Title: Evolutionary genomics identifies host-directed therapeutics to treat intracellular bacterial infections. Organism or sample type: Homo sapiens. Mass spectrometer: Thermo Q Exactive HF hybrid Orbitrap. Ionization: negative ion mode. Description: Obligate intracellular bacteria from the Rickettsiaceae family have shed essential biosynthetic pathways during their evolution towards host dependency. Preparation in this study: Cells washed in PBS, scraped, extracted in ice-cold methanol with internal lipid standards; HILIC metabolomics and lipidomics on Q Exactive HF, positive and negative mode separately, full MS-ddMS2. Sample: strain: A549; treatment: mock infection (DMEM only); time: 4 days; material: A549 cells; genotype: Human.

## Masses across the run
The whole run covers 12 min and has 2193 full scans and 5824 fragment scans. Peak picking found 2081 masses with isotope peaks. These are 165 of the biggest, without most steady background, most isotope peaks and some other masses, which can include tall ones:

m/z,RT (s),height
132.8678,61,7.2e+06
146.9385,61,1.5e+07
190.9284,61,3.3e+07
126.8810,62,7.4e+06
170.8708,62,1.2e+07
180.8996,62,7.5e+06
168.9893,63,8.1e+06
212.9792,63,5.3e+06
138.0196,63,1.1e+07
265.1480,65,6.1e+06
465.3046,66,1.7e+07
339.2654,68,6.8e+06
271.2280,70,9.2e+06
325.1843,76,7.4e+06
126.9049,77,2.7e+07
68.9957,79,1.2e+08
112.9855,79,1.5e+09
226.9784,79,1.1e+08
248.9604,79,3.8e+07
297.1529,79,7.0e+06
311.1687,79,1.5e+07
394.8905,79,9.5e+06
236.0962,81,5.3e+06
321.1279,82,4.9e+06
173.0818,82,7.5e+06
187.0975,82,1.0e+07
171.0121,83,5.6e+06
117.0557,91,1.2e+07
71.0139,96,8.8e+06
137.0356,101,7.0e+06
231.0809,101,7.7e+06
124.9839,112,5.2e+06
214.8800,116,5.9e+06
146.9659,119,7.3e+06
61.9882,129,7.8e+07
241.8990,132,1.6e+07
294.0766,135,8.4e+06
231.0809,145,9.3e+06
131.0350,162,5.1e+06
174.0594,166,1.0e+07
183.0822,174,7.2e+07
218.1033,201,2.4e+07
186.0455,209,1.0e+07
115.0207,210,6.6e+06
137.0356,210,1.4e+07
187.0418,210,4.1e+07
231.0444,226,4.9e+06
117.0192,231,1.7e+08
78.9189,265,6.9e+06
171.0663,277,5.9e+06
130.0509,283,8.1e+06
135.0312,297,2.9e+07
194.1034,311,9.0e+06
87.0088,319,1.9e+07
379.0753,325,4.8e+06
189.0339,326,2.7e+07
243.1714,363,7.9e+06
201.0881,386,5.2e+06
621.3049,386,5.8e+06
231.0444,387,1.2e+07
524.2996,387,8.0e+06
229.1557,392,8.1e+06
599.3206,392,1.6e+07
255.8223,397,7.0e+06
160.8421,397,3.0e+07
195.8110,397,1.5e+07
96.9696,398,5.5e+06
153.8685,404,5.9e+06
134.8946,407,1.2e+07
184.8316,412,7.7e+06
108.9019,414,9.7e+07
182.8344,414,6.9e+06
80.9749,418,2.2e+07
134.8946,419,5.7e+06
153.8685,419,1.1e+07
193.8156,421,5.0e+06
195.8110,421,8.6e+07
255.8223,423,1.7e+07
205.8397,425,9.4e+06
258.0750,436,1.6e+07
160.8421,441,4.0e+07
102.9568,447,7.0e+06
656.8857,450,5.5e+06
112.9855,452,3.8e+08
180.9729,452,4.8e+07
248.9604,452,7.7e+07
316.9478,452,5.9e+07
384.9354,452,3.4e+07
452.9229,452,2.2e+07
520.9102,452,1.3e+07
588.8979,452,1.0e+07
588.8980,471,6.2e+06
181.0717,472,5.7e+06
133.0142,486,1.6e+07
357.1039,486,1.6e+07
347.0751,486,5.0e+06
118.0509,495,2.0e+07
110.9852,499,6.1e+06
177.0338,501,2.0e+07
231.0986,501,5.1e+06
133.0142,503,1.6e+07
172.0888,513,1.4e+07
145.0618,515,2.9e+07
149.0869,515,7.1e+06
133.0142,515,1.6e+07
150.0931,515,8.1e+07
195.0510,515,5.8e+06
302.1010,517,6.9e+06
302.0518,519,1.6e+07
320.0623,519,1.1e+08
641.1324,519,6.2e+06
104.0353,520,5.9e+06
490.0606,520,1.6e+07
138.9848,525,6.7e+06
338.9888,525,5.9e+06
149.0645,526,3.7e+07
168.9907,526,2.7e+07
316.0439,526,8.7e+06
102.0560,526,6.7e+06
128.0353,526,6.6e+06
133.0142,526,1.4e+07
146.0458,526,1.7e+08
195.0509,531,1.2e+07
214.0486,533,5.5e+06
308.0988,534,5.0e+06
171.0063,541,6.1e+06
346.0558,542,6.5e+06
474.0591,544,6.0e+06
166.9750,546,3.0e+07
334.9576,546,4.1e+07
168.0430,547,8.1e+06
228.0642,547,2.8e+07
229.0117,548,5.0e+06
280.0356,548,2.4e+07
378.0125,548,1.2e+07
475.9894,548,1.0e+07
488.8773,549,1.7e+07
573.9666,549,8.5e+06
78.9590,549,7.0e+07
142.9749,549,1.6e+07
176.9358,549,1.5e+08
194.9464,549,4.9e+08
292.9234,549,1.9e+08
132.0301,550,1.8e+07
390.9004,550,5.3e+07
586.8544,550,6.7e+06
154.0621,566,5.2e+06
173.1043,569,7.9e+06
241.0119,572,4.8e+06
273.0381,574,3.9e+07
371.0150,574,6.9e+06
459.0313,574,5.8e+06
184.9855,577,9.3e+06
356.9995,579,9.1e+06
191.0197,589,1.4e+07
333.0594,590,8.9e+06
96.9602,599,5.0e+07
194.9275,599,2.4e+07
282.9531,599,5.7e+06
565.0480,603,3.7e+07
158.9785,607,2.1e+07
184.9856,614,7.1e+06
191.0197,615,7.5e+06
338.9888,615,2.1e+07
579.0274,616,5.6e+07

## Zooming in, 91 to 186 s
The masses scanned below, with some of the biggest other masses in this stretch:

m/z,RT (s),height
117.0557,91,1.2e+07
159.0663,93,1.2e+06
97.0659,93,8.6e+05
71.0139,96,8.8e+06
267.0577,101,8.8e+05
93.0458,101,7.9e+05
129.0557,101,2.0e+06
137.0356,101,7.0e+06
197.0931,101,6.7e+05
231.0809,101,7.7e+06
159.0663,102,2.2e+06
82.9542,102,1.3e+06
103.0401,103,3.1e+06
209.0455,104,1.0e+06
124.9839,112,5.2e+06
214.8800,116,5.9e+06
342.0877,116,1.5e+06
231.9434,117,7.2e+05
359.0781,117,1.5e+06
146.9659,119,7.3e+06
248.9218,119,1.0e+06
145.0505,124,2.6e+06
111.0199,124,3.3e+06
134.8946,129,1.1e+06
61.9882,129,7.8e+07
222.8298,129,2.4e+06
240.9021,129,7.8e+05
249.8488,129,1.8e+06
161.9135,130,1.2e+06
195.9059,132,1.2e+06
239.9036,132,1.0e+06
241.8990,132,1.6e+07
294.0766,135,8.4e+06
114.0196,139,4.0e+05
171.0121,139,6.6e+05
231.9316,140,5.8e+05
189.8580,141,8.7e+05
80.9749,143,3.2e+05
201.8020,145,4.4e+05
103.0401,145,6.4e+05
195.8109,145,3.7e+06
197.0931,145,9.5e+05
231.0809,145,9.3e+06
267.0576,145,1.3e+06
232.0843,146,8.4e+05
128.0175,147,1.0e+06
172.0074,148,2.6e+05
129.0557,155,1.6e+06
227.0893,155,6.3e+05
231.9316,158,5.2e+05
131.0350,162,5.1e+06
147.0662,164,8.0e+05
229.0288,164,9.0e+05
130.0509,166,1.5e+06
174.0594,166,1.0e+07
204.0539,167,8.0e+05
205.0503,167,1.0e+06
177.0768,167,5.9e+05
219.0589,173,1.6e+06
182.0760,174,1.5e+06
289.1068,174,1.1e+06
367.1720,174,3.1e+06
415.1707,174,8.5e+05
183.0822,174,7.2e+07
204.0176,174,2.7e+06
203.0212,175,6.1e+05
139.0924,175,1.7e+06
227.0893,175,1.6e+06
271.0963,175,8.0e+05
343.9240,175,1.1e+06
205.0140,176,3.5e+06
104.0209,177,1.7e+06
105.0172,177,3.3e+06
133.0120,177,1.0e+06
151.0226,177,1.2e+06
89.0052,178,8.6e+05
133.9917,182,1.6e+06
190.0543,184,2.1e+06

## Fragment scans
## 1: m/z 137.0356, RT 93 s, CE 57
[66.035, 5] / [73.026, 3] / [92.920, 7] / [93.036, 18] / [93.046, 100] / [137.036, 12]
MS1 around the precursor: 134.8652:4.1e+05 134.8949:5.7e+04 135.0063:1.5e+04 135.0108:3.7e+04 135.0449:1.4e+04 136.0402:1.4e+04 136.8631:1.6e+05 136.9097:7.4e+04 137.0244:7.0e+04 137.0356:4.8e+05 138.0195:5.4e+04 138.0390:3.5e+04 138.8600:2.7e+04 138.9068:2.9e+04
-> Likely formula C6H6N2O2 ([M-H]-, ion C6H5N2O2-).
Peak assignments:
- 66.035 = C4H4N- loss of C2HNO2
- 93.046 = C5H5N2- loss of CO2
- 137.036 = C6H5N2O2- precursor
Chance of each structure for C6H6N2O2 [M-H]-:
- Urocanic acid, O=C(O)C=Cc1cnc[nH]1 (17%)
- 1H-1,3-diazepine-7-carboxylic acid, O=C(O)C1=CC=CN=CN1 (4%)
- 2-aminonicotinic acid, Nc1ncccc1C(=O)O (3%)
- something else (76%)

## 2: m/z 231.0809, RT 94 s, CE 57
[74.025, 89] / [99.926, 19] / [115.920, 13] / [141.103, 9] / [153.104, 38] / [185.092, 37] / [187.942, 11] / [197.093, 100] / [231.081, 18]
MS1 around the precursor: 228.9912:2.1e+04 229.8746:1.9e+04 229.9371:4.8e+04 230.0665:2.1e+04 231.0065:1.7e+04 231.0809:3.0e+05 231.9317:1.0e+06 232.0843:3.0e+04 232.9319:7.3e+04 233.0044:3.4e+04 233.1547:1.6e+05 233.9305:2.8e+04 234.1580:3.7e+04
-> Composition C9H15N2O3S-; not identified further.
Peak assignments:
- 74.025 = C2H4NO2- loss of C7H11NOS
- 141.103 = C7H13N2O- loss of C2H2O2S
- 153.104 = C8H13N2O- loss of CH2O2S
- 185.092 = C8H13N2O3- loss of CH2S
- 197.093 = C9H13N2O3- loss of H2S
- 231.081 = C9H15N2O3S- precursor

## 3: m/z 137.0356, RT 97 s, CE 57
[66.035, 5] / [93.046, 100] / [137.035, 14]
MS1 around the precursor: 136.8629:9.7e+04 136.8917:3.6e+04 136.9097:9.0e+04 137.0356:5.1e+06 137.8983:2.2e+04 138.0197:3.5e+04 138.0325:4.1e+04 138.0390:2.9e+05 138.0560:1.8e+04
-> Likely formula C6H6N2O2 ([M-H]-, ion C6H5N2O2-).
Peak assignments:
- 66.035 = C4H4N- loss of C2HNO2
- 93.046 = C5H5N2- loss of CO2
- 137.035 = C6H5N2O2- precursor
Chance of each structure for C6H6N2O2 [M-H]-:
- 2-aminonicotinic acid, Nc1ncccc1C(=O)O (31%)
- Urocanic acid, O=C(O)C=Cc1cnc[nH]1 (8%)
- 6-aminonicotinic acid, Nc1ccc(C(=O)O)cn1 (6%)
- something else (55%)

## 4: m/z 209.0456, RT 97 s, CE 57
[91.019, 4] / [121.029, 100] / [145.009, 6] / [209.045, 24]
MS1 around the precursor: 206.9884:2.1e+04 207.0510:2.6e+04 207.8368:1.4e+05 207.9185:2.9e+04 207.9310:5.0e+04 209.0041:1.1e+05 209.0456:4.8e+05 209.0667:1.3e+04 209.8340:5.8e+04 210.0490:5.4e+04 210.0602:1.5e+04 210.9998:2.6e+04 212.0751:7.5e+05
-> Likely formula C10H10O5 ([M-H]-, ion C10H9O5-).
Peak assignments:
- 121.029 = C7H5O2- loss of C3H4O3
- 209.045 = C10H9O5- precursor
Chance of each structure for C10H10O5 [M-H]-:
- 4-[(2-hydroxyethoxy)carbonyl]benzoic acid, O=C(O)c1ccc(C(=O)OCCO)cc1 (45%)
- O=C1OCCOC(O)(O)c2ccc1cc2 (3%)
- something else (52%)

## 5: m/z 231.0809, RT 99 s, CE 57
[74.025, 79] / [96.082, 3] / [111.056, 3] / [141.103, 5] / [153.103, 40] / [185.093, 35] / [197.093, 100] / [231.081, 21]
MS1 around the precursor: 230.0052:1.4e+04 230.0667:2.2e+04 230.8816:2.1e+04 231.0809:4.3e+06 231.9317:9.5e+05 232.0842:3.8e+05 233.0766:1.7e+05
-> Composition C9H15N2O3S-; not identified further.
Peak assignments:
- 74.025 = C2H4NO2- loss of C7H11NOS
- 141.103 = C7H13N2O- loss of C2H2O2S
- 153.103 = C8H13N2O- loss of CH2O2S
- 185.093 = C8H13N2O3- loss of CH2S
- 197.093 = C9H13N2O3- loss of H2S
- 231.081 = C9H15N2O3S- precursor

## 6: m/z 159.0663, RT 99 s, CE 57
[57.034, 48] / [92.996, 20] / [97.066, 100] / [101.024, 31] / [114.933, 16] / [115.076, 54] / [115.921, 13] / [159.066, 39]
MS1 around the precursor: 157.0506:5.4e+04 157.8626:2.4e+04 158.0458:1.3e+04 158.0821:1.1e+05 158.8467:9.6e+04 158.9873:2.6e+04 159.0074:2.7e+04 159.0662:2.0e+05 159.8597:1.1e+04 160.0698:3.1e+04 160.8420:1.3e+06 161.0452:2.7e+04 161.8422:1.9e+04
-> Composition C7H11O4-; not identified further.
Peak assignments:
- 57.034 = C3H5O- loss of C4H6O3
- 97.066 = C6H9O- loss of CH2O3
- 101.024 = C4H5O3- loss of C3H6O
- 115.076 = C6H11O2- loss of CO2
- 159.066 = C7H11O4- precursor

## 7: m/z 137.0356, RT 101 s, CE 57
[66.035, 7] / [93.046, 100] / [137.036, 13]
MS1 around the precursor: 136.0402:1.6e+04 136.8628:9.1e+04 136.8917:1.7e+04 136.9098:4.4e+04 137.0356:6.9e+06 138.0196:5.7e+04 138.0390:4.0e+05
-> Likely formula C6H6N2O2 ([M-H]-, ion C6H5N2O2-).
Peak assignments:
- 66.035 = C4H4N- loss of C2HNO2
- 93.046 = C5H5N2- loss of CO2
- 137.036 = C6H5N2O2- precursor
Chance of each structure for C6H6N2O2 [M-H]-:
- 2-aminonicotinic acid, Nc1ncccc1C(=O)O (31%)
- Urocanic acid, O=C(O)C=Cc1cnc[nH]1 (10%)
- 6-aminonicotinic acid, Nc1ccc(C(=O)O)cn1 (7%)
- something else (52%)

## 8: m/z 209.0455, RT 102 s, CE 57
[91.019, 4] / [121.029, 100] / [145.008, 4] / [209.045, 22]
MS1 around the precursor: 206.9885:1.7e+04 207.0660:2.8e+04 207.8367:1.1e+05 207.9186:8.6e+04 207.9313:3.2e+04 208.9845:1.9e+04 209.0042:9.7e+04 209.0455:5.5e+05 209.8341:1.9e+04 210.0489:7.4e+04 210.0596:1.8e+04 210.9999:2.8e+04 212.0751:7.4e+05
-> Likely formula C10H10O5 ([M-H]-, ion C10H9O5-).
Peak assignments:
- 121.029 = C7H5O2- loss of C3H4O3
- 209.045 = C10H9O5- precursor
Chance of each structure for C10H10O5 [M-H]-:
- 4-[(2-hydroxyethoxy)carbonyl]benzoic acid, O=C(O)c1ccc(C(=O)OCCO)cc1 (46%)
- something else (54%)

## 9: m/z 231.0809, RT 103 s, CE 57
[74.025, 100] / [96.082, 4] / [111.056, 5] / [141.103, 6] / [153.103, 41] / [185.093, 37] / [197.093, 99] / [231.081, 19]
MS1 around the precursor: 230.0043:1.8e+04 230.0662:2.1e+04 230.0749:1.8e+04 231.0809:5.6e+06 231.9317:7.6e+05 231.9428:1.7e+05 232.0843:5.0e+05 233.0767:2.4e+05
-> Composition C9H15N2O3S-; not identified further. Likely class: Carboxylic acids and derivatives.
Peak assignments:
- 74.025 = C2H4NO2- loss of C7H11NOS
- 111.056 = C5H7N2O- loss of C4H8O2S
- 141.103 = C7H13N2O- loss of C2H2O2S
- 153.103 = C8H13N2O- loss of CH2O2S
- 185.093 = C8H13N2O3- loss of CH2S
- 197.093 = C9H13N2O3- loss of H2S
- 231.081 = C9H15N2O3S- precursor

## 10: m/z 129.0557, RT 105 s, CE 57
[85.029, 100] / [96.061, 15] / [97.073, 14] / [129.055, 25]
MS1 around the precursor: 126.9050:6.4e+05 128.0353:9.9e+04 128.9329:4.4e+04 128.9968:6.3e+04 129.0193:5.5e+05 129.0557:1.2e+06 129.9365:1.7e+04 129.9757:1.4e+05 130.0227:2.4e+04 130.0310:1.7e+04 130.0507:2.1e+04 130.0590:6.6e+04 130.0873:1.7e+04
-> Likely formula C6H10O3 ([M-H]-, ion C6H9O3-).
Peak assignments:
- 85.029 = C4H5O2- loss of C2H4O
- 129.055 = C6H9O3- precursor
Chance of each structure for C6H10O3 [M-H]-:
- 2-Oxohexanoic acid, CCCCC(=O)C(=O)O (26%)
- 4-methyl-2-oxopentanoic acid, CC(C)CC(=O)C(=O)O (5%)
- 4-hydroxy-2-methylidenepentanoic acid, C=C(CC(C)O)C(=O)O (5%)
- something else (64%)

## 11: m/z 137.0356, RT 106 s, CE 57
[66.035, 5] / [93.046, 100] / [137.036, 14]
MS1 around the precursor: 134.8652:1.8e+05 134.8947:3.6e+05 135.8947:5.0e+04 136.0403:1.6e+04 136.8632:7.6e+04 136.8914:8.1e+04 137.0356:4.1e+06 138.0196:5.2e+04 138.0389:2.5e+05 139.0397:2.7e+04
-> Likely formula C6H6N2O2 ([M-H]-, ion C6H5N2O2-).
Peak assignments:
- 66.035 = C4H4N- loss of C2HNO2
- 93.046 = C5H5N2- loss of CO2
- 137.036 = C6H5N2O2- precursor
Chance of each structure for C6H6N2O2 [M-H]-:
- 2-aminonicotinic acid, Nc1ncccc1C(=O)O (31%)
- 6-aminonicotinic acid, Nc1ccc(C(=O)O)cn1 (6%)
- 4-aminonicotinic acid, Nc1ccncc1C(=O)O (6%)
- something else (57%)

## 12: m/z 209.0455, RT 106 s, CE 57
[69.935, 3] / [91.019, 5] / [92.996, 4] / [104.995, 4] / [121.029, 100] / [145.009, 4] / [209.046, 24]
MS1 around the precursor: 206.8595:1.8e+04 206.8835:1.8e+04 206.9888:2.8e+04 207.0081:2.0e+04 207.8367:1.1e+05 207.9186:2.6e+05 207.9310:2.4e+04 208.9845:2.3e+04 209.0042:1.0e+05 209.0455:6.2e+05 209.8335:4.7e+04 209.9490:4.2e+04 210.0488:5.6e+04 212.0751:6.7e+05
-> Likely formula C10H10O5 ([M-H]-, ion C10H9O5-).
Peak assignments:
- 121.029 = C7H5O2- loss of C3H4O3
- 209.046 = C10H9O5- precursor
Chance of each structure for C10H10O5 [M-H]-:
- 4-[(2-hydroxyethoxy)carbonyl]benzoic acid, O=C(O)c1ccc(C(=O)OCCO)cc1 (45%)
- O=C1OCCOC(O)(O)c2ccc1cc2 (3%)
- something else (52%)

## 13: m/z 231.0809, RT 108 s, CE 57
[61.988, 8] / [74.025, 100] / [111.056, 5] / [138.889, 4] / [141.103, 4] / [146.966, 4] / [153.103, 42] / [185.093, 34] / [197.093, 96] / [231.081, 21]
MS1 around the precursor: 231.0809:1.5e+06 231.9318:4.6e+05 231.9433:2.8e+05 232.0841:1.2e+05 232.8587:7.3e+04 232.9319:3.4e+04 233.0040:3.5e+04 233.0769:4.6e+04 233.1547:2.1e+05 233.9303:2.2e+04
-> Likely formula C9H16N2O3S ([M-H]-, ion C9H15N2O3S-).
Peak assignments:
- 74.025 = C2H4NO2- loss of C7H11NOS
- 111.056 = C5H7N2O- loss of C4H8O2S
- 141.103 = C7H13N2O- loss of C2H2O2S
- 153.103 = C8H13N2O- loss of CH2O2S
- 185.093 = C8H13N2O3- loss of CH2S
- 197.093 = C9H13N2O3- loss of H2S
- 231.081 = C9H15N2O3S- precursor
Chance of each structure for C9H16N2O3S [M-H]-:
- CCCC1NC(C(=O)NCC(=O)O)CS1 (in silico) (9%)
- CC(C)C1NC(C(=O)NCC(=O)O)CS1 (in silico) (5%)
- something else (86%)

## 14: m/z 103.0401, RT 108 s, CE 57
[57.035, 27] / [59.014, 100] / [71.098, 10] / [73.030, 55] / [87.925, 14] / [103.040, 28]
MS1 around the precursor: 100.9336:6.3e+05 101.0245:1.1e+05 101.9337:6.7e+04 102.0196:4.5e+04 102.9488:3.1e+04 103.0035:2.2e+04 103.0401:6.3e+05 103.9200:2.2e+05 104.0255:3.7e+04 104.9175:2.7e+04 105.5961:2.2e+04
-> Composition C4H7O3-; not identified further.
Peak assignments:
- 57.035 = C3H5O- loss of CH2O2
- 59.014 = C2H3O2- loss of C2H4O
- 73.030 = C3H5O2- loss of CH2O
- 103.040 = C4H7O3- precursor

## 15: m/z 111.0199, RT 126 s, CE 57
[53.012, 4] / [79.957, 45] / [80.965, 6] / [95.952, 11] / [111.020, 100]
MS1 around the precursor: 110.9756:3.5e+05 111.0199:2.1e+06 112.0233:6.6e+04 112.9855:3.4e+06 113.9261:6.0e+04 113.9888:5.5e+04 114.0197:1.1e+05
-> Likely inorganic or metal-containing ion.

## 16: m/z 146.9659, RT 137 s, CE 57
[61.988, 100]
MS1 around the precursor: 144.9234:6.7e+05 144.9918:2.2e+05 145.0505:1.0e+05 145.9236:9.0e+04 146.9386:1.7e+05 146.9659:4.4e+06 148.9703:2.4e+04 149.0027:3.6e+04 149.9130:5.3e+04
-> Likely inorganic or metal-containing ion. A better scan would help confirm this.

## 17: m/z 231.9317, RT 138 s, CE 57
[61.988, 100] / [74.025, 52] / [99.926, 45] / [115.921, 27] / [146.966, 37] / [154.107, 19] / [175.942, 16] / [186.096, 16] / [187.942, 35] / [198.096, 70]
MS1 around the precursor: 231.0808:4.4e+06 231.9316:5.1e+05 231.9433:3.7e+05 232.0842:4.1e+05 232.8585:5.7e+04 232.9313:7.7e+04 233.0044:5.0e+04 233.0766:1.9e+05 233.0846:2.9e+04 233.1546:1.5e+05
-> Likely inorganic or metal-containing ion. The spectrum may be mixed.

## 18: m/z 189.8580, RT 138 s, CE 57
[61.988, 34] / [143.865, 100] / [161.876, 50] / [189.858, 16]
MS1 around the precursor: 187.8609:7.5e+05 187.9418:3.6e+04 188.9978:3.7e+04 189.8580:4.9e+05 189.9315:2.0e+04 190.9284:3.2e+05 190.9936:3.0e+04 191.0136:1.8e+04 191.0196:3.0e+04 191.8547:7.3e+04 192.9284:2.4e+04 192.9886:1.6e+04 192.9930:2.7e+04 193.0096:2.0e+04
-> Likely inorganic or metal-containing ion. A better scan would help confirm this.

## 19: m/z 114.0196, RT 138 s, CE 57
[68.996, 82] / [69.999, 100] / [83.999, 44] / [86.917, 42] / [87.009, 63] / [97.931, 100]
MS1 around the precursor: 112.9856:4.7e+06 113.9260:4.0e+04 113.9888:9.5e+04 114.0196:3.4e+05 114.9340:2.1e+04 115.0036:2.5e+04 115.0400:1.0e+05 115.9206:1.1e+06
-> Likely formula C4H5NO3 ([M-H]-, ion C4H4NO3-). Much of the strong signal is not assigned to this ion.

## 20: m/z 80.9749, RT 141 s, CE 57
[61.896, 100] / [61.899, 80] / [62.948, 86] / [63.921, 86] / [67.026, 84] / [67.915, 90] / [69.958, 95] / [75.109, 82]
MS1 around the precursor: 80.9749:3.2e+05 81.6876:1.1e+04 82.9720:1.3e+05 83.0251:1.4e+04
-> Likely inorganic or metal-containing ion.

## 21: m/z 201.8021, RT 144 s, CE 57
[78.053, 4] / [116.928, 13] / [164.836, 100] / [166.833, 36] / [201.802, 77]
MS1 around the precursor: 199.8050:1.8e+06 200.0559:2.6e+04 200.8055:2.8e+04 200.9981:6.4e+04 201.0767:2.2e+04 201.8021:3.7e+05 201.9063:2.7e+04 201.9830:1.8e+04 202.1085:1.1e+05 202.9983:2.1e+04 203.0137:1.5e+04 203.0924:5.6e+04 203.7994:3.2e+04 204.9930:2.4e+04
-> Likely inorganic or metal-containing ion.

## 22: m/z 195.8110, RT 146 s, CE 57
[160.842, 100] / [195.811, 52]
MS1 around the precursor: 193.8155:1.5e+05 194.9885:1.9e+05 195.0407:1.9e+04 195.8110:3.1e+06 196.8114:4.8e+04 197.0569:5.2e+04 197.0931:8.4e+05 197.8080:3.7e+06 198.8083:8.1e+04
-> Likely inorganic or metal-containing ion.

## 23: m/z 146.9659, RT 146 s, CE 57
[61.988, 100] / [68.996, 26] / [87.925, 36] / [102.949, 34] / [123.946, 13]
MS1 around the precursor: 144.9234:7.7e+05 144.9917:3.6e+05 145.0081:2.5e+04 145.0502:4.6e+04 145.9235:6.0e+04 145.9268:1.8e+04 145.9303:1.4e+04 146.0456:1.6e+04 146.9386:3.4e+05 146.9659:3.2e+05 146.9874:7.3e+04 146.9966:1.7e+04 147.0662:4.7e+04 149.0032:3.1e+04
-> Likely inorganic or metal-containing ion. A better scan would help confirm this. The spectrum may be mixed.

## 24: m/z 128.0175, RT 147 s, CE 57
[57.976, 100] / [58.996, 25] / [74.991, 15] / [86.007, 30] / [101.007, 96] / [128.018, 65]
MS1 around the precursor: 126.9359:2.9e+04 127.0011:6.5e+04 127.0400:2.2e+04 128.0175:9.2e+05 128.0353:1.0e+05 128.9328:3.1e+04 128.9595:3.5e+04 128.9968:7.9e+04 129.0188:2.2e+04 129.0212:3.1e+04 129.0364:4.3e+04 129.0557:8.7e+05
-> Likely formula C5H7NOS ([M-H]-, ion C5H6NOS-).
Peak assignments:
- 57.976 = CNS- loss of C4H6O
- 58.996 = C2H3S- loss of C3H3NO
- 74.991 = C2H3OS- loss of C3H3N
- 86.007 = C3H4NS- loss of C2H2O
- 101.007 = C4H5OS- loss of HCN
- 128.018 = C5H6NOS- precursor

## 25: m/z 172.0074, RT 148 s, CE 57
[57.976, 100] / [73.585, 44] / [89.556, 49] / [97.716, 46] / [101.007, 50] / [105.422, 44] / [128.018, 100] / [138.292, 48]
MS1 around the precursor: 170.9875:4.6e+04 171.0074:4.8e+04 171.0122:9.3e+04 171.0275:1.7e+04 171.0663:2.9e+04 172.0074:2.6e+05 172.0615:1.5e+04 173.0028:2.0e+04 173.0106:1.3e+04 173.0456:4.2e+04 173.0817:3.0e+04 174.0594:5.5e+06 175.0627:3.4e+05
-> Composition C6H6NO3S-; not identified further.
Peak assignments:
- 57.976 = CNS- loss of C5H6O3
- 101.007 = C4H5OS- loss of C2HNO2
- 128.018 = C5H6NOS- loss of CO2

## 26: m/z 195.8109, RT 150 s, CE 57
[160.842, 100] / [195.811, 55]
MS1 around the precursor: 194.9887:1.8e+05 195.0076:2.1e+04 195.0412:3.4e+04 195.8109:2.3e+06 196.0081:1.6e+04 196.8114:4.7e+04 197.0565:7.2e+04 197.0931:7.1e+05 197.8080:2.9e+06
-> Likely inorganic or metal-containing ion. A better scan would help confirm this.

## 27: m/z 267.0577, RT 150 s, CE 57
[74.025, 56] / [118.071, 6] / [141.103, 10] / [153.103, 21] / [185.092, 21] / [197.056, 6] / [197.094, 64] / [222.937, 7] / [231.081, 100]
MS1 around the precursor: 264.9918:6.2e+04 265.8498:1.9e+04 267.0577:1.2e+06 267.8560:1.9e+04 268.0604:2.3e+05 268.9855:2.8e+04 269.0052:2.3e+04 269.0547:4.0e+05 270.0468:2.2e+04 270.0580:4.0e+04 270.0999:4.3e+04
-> Tentative composition C9H16ClN2O3S-.
Peak assignments:
- 74.025 = C2H4NO2- loss of C7H12ClNOS
- 141.103 = C7H13N2O- loss of C2H3ClO2S
- 153.103 = C8H13N2O- loss of CH3ClO2S
- 185.092 = C8H13N2O3- loss of CH3ClS
- 197.094 = C9H13N2O3-
- 231.081 = C9H15N2O3S- loss of HCl

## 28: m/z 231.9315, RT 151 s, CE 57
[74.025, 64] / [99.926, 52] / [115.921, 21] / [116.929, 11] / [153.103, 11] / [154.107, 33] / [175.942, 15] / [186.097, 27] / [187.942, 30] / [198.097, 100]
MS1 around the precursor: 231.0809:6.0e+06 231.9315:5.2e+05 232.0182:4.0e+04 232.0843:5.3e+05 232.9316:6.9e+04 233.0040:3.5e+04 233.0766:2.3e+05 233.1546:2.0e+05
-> Likely inorganic or metal-containing ion. The spectrum may be mixed.

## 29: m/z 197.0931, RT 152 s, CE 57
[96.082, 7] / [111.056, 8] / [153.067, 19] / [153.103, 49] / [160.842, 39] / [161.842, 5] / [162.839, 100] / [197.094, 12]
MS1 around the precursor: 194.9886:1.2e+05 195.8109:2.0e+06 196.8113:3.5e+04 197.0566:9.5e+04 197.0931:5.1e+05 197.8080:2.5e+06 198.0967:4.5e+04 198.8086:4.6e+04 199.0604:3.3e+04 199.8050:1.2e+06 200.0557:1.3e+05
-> Comes out with scan 27, which has this ion among its fragments, so it may be a piece formed before the scan. Without that clue: Losses from the precursor: CO2 to 153.103. No confident formula. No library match.

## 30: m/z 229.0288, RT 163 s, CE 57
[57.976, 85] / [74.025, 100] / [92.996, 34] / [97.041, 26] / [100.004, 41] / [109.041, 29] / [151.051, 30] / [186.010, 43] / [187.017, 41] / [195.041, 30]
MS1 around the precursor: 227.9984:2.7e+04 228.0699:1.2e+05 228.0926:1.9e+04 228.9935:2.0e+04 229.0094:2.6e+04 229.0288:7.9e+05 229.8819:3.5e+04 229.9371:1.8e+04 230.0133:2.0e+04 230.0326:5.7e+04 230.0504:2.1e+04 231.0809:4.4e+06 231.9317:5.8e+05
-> Composition C8H9N2O4S-; not identified further. Likely class: Carboxylic acids and derivatives.
Peak assignments:
- 57.976 = CNS- loss of C7H9NO4
- 74.025 = C2H4NO2- loss of C6H5NO2S
- 97.041 = C4H5N2O- loss of C4H4O3S
- 100.004 = C3H2NO3- loss of C5H7NOS
- 109.041 = C5H5N2O- loss of C3H4O3S
- 151.051 = C7H7N2O2- loss of CH2O2S
- 186.010 = C6H6N2O3S-•
- 187.017 = C6H7N2O3S- loss of C2H2O
- 195.041 = C8H7N2O4- loss of H2S

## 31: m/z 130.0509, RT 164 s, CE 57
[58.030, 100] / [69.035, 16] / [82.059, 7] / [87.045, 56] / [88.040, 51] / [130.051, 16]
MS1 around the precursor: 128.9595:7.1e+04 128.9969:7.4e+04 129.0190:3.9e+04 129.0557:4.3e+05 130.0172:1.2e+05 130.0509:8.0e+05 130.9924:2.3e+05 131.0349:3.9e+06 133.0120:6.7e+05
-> Composition C5H8NO3-; not identified further. Likely class: Carboxylic acids and derivatives.
Peak assignments:
- 58.030 = C2H4NO- loss of C3H4O2
- 69.035 = C4H5O- loss of CH3NO2
- 87.045 = C4H7O2- loss of HNCO
- 88.040 = C3H6NO2- loss of C2H2O
- 130.051 = C5H8NO3- precursor

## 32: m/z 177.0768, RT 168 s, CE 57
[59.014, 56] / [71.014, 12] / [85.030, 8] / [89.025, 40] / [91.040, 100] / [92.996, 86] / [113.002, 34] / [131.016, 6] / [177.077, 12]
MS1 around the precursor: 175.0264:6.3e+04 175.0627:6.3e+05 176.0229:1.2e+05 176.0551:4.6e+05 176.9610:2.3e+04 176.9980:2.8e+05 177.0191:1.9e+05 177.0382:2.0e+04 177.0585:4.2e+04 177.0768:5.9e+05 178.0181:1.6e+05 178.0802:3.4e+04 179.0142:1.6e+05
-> Composition C7H13O5-; not identified further.
Peak assignments:
- 59.014 = C2H3O2- loss of C5H10O3
- 71.014 = C3H3O2- loss of C4H10O3
- 85.030 = C4H5O2- loss of C3H8O3
- 89.025 = C3H5O3- loss of C4H8O2
- 91.040 = C3H7O3- loss of C4H6O2
- 177.077 = C7H13O5- precursor
Chance of each structure for C7H14O5 [M-H]-:
- 3-(2,3-dihydroxypropoxy)butanoic acid, CC(CC(=O)O)OCC(O)CO (11%)
- 4,5,6,7-tetrahydroxyheptan-2-one, CC(=O)CC(O)C(O)C(O)CO (8%)
- something else (81%)

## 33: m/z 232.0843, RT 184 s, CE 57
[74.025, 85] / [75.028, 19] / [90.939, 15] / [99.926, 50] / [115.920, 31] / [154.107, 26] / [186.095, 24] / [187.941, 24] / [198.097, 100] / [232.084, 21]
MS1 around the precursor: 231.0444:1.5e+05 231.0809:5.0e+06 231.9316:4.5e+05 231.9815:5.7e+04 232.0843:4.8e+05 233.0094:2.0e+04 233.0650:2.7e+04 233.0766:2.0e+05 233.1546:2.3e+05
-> Composition C9H15N2O3S-; not identified further. What was isolated is the M+1 isotope of that ion. The spectrum may be mixed.

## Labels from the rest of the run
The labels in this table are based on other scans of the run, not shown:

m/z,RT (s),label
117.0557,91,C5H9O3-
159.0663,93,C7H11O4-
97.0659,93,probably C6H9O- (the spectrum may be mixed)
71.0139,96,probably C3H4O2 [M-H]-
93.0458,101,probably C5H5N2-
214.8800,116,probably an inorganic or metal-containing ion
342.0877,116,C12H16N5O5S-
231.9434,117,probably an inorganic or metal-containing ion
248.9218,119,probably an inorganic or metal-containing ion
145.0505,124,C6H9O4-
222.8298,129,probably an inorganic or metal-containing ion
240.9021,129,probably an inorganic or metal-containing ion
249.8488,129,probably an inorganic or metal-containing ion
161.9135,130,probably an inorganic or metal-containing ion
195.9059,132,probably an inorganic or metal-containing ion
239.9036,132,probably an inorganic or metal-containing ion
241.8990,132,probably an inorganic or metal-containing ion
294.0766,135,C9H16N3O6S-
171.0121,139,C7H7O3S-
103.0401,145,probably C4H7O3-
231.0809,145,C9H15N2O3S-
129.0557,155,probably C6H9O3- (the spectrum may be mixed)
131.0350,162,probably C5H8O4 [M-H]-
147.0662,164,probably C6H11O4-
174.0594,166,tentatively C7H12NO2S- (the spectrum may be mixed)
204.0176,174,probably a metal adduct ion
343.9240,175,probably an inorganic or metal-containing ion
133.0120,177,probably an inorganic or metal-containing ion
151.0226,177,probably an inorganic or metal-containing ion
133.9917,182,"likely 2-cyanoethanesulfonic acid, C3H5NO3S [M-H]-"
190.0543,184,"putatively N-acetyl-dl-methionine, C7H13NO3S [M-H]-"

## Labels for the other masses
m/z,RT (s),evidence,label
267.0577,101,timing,probably [M+Cl]- of the molecule that gives 231.0809 (C9H16N2O3S)
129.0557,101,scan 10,probably C6H10O3 [M-H]-
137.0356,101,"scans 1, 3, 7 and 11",probably C6H6N2O2 [M-H]-
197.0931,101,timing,probably an in-source fragment of the molecule that gives 231.0809 (C9H16N2O3S)
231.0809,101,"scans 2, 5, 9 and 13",probably C9H16N2O3S [M-H]-
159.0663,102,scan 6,C7H11O4-
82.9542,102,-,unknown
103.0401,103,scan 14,C4H7O3-
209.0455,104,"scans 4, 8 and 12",probably C10H10O5 [M-H]-
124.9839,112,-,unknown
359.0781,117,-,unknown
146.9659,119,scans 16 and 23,probably an inorganic or metal-containing ion
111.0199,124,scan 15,probably an inorganic or metal-containing ion
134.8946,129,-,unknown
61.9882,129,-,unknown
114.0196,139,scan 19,probably C4H5NO3 [M-H]- (the spectrum may be mixed)
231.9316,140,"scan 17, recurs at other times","probably an inorganic or metal-containing ion (perhaps background, or a peak's tail)"
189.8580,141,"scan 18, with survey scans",probably an isotope peak of 187.8609
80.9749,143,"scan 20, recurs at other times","probably an inorganic or metal-containing ion (perhaps background, or a peak's tail)"
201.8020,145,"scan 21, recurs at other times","probably an inorganic or metal-containing ion (perhaps background, or a peak's tail)"
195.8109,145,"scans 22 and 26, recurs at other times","probably an inorganic or metal-containing ion (perhaps background, or a peak's tail)"
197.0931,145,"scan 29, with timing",probably an in-source fragment of the molecule that gives 267.0576 (tentatively C9H16ClN2O3S-)
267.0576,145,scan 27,tentatively C9H16ClN2O3S-
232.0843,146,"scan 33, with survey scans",probably an isotope peak of 231.0809
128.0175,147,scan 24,probably C5H7NOS [M-H]-
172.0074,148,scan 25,C6H6NO3S-
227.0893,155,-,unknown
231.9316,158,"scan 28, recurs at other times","probably an inorganic or metal-containing ion (perhaps background, or a peak's tail)"
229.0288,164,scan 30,C8H9N2O4S-
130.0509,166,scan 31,C5H8NO3-
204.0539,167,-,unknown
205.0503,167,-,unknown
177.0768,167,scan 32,C7H13O5-
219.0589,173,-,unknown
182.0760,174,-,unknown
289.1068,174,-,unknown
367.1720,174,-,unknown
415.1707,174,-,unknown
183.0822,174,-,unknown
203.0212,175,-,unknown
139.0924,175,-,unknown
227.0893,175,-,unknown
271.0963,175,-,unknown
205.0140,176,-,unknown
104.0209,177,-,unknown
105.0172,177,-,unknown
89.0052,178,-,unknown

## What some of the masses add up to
- At 101 s, 3 masses probably come from one molecule, C9H16N2O3S: 231.0809 [M-H]-, 267.0577 [M+Cl]- and 197.0931 fragment.